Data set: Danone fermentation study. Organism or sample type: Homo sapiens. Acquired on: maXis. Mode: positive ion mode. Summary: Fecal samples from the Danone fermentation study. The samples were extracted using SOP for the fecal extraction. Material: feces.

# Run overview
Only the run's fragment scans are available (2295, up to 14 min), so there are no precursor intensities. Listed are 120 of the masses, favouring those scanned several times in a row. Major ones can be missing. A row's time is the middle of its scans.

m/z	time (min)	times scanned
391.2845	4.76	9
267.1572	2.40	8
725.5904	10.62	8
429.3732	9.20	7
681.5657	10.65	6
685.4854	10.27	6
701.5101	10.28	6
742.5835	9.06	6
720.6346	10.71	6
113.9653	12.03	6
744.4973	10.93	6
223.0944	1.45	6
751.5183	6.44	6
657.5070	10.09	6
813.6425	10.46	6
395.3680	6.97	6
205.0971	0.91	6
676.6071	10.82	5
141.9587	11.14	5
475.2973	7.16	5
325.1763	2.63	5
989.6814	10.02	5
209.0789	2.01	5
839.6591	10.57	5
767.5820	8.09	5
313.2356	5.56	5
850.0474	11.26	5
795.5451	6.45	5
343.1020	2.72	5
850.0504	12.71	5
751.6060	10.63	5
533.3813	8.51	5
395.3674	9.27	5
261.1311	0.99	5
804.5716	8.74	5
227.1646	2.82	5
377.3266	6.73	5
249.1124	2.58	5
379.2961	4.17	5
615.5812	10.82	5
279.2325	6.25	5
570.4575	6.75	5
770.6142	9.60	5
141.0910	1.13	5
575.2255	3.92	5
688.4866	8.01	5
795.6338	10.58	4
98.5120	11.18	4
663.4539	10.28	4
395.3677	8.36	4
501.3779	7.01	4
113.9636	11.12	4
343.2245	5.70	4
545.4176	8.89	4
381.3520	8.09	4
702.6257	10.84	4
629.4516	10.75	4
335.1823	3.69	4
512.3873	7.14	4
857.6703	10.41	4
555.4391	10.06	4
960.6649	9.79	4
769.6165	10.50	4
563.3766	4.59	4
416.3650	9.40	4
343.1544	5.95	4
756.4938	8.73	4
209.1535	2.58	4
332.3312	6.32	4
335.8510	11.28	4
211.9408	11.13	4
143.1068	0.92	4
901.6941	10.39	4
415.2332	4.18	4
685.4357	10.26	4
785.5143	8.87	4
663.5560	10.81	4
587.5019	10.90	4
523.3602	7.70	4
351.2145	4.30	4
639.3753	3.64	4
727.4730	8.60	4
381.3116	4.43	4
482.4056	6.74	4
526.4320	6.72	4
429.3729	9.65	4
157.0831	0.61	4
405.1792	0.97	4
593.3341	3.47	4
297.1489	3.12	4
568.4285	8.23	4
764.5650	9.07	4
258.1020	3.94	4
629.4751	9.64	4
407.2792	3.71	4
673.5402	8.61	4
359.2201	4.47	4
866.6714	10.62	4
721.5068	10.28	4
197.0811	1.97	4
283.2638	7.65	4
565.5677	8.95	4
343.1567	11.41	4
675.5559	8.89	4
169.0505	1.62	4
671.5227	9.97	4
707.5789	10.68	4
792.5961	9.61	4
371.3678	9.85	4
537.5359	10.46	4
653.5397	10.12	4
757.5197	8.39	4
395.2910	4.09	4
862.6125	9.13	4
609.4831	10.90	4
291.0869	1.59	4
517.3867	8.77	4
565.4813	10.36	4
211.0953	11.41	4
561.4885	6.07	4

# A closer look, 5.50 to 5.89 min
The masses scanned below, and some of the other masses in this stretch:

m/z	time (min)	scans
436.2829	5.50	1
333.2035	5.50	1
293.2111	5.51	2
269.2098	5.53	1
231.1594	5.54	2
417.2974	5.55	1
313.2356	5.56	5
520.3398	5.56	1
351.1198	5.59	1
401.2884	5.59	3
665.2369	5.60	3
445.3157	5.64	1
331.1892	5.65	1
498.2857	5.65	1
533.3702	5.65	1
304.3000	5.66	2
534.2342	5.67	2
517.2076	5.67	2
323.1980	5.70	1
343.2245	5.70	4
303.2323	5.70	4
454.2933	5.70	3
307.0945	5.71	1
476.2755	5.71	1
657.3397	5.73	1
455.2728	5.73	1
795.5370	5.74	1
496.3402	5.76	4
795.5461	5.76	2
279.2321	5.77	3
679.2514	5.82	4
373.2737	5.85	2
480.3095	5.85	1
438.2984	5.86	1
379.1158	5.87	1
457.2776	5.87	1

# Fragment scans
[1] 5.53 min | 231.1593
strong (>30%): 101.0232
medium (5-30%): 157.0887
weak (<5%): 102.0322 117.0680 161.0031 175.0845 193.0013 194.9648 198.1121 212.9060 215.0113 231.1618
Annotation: Likely Dibutyl succinate, CCCCOC(=O)CCC(=O)OCCCC (C12H22O4, [M+H]+). This scan alone may not settle the call.
Structure candidates for C12H22O4 [M+H]+, most likely first: Dibutyl succinate, CCCCOC(=O)CCC(=O)OCCCC (78%) | not listed (22%)
Annotated peaks: 101.0232: C4H5O3+ | 231.1618: C12H23O4+ precursor

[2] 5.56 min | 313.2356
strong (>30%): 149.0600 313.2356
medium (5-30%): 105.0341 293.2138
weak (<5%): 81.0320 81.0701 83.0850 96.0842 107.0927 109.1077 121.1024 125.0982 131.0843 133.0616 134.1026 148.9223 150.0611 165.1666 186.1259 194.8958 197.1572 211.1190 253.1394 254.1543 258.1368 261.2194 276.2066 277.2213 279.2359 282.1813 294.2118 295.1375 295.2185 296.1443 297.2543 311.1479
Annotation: Ion formula probably C16H34NaO4+. Another ion of the same compound would help confirm this.

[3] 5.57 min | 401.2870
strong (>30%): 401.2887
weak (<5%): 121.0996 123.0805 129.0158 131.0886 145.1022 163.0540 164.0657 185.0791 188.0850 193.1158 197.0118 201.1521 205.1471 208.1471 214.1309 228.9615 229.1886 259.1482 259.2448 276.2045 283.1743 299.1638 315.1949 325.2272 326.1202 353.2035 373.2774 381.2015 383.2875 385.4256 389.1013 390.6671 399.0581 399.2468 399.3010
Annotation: Ion formula probably C20H42NaO6+. Another ion of the same compound would help confirm this.

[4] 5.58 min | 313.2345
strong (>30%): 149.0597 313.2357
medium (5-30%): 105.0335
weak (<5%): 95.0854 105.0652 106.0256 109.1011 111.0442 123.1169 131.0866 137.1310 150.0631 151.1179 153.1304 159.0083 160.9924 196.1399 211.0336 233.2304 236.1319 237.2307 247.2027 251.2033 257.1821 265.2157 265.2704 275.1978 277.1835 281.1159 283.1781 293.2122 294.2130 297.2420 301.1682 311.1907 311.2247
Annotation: Ion formula probably C16H34NaO4+. Another ion of the same compound would help confirm this.

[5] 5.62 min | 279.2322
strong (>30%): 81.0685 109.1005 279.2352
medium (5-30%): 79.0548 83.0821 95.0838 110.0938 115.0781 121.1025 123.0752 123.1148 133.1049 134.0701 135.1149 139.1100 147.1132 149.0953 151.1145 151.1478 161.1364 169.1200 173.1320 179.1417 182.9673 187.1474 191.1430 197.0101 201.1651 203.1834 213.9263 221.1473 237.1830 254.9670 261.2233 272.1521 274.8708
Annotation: Small ions: 151.1478 C11H19+, 79.0548 C6H7+.

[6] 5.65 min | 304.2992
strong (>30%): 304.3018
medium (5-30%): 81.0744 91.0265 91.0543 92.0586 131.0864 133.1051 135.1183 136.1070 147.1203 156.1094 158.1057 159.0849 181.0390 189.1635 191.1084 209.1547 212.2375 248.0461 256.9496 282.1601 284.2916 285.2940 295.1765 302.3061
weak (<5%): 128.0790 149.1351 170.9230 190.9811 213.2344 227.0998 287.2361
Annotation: Tentatively Benzododecinium, CCCCCCCCCCCC[N+](C)(C)Cc1ccccc1 or a related isomer (C21H38N, [M]+).

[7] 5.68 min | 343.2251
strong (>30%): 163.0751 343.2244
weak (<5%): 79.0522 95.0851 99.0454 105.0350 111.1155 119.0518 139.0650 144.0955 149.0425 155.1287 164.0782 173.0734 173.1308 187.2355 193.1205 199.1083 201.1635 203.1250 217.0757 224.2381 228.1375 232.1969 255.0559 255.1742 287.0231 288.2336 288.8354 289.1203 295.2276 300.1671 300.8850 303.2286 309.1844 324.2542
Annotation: Likely Grindelic acid, CC1=CCC2C(C)(C)CCCC2(C)C12CCC(C)(CC(=O)O)O2 (C20H32O3, [M+Na]+).
Structure candidates for C20H32O3 [M+Na]+, most likely first: Grindelic acid, CC1=CCC2C(C)(C)CCCC2(C)C12CCC(C)(CC(=O)O)O2 (83%) | not listed (17%)
Annotated peaks: 163.0751: C10H11O2+ | 295.2276: C18H31O3+ (loss of C2HNa) | 343.2244: C20H32NaO3+ precursor

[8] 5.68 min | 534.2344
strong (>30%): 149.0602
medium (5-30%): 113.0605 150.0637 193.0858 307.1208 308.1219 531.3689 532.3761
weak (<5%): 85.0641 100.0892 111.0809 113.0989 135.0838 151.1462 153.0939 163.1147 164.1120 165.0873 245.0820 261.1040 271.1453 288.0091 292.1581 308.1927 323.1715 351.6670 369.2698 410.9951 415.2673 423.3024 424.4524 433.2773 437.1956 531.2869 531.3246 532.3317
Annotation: Ion formula probably C27H36NO10+. Another ion of the same compound would help confirm this.
Annotated peaks: 113.0605: C6H9O2+ | 149.0602: C9H9O2+ | 193.0858: C11H13O3+ | 307.1208: C19H17NO3+•

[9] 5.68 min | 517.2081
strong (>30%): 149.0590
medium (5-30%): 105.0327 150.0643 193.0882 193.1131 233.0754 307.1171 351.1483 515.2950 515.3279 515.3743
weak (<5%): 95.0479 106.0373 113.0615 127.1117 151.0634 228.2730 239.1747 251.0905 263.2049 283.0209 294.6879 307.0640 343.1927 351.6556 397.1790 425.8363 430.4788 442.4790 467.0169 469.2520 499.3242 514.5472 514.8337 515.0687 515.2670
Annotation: Ion formula probably C27H33O10+. This scan alone may not settle the call.
Annotated peaks: 105.0327: C7H5O+ | 149.0590: C9H9O2+ | 307.1171: C16H19O6+

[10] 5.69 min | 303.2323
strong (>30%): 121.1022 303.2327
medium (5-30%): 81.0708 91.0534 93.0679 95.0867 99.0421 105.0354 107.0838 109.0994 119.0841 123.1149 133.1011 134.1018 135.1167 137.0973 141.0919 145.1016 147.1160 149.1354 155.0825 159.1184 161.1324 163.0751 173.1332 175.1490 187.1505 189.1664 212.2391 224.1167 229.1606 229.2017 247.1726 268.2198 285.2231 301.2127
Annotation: The ion is C20H31O2+. This scan alone may not settle the call.

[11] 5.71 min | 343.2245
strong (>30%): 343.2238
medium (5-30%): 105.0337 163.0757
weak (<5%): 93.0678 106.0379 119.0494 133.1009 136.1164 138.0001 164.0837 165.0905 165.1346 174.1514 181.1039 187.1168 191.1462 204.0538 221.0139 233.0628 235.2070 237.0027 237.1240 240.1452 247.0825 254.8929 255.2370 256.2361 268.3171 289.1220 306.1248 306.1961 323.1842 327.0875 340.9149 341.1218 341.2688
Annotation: Ion formula probably C20H32NaO3+.
Annotated peaks: 105.0337: C7H5O+ | 119.0494: C8H7O+ | 163.0757: C10H11O2+ | 164.0837: C10H12O2+• | 165.0905: C10H13O2+ | 343.2238: C20H32NaO3+ precursor

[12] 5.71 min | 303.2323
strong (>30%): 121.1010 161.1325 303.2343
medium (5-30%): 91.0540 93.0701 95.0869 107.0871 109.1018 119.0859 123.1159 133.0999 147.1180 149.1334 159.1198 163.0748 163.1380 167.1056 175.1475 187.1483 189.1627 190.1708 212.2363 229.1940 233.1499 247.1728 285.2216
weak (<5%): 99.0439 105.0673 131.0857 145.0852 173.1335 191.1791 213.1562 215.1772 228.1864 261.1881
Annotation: Mass differences fit H2O to 285.2216. Small ions: 173.1335 C13H17+, 161.1325 C12H17+, 149.1334 C11H17+, 131.0857 C10H11+, 121.1010 C9H13+, 119.0859 C9H11+, 109.1018 C8H13+, 93.0701 C7H9+, 91.0540 C7H7+. Commonly read as 91.0540 (benzyl or tropylium), though other structures fit.

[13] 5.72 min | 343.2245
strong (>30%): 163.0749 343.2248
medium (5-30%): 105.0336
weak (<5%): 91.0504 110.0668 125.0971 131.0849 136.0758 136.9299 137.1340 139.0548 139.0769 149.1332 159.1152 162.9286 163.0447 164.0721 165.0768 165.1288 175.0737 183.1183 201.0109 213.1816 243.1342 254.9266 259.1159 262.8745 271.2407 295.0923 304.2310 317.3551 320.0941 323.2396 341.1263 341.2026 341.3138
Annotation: Ion formula probably C20H32NaO3+.
Annotated peaks: 105.0336: C7H5O+ | 125.0971: C8H13O+ | 131.0849: C10H11+ | 139.0548: C11H7+ | 163.0749: C10H11O2+ | 175.0737: C9H12NaO2+ | 343.2248: C20H32NaO3+ precursor

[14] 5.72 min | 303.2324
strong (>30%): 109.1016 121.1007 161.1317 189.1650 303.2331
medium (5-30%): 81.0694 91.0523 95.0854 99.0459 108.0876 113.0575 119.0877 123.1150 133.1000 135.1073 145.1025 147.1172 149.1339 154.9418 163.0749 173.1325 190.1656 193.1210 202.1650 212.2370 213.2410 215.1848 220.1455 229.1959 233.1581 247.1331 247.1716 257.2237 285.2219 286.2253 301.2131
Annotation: The ion is C20H31O2+.

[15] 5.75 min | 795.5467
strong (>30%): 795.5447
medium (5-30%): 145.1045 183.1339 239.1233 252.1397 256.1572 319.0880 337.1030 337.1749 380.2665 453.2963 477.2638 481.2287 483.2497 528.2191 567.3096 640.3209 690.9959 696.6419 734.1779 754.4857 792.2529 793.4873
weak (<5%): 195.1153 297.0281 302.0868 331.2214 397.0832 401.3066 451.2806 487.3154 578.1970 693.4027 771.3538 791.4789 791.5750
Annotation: Ion formula probably C39H80NaO14+. Another ion of the same compound would help confirm this.

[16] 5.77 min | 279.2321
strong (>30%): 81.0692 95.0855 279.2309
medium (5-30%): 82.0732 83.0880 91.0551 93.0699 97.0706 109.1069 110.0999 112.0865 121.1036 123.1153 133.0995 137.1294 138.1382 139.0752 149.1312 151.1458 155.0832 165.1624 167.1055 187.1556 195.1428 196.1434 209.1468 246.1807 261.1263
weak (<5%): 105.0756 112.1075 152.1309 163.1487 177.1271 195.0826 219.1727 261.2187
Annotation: The ion is C18H31O2+.

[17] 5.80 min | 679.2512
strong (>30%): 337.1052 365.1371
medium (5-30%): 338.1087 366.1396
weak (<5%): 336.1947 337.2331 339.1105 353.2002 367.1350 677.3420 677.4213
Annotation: Ion formula probably C38H40NaO10+. Another ion of the same compound would help confirm this.
Annotated peaks: 337.1052: C18H18NaO5+ | 365.1371: C20H22NaO5+

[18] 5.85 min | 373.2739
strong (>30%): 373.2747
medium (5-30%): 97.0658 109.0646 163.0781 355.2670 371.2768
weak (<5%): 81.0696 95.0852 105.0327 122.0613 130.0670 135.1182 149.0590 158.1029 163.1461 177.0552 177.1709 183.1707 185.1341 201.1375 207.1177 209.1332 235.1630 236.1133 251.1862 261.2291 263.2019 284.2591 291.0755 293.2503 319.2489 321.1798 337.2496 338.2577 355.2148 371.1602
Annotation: Ion formula probably C24H37O3+.

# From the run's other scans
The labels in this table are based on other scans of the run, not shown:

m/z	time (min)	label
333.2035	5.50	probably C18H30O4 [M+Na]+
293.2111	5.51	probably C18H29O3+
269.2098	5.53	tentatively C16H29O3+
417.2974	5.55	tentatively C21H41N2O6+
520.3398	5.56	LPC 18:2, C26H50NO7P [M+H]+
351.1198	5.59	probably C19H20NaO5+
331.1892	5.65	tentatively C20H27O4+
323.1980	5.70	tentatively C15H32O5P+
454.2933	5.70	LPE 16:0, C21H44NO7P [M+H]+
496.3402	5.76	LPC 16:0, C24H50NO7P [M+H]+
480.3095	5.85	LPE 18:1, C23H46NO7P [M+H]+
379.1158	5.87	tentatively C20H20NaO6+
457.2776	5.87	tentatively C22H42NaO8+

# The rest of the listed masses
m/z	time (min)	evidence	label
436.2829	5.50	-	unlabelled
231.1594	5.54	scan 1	likely Dibutyl succinate, C12H22O4 [M+H]+, usually a lab contaminant
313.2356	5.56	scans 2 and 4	tentatively C16H34NaO4+
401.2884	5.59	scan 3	tentatively C20H42NaO6+
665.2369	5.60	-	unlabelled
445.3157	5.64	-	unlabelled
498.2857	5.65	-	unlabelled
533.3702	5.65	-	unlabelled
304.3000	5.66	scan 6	tentatively Benzododecinium or an isomer, C21H38N [M]+, usually a lab contaminant
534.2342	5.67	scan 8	tentatively C27H36NO10+
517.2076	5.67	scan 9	tentatively C27H33O10+
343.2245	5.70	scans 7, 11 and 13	likely Grindelic acid, C20H32O3 [M+Na]+
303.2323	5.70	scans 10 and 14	probably C20H31O2+
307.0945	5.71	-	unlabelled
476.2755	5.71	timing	probably [M+Na]+ of the molecule that gives 454.2933 (LPE 16:0)
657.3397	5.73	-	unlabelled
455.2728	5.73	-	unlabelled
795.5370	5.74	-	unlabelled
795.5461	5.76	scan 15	tentatively C39H80NaO14+
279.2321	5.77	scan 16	probably C18H31O2+
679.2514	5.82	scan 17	tentatively C38H40NaO10+
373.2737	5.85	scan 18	tentatively C24H37O3+
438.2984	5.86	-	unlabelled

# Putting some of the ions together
- At 5.70 min, 2 masses probably come from one molecule, LPE 16:0 (C21H44NO7P): 454.2933 [M+H]+ and 476.2755 [M+Na]+.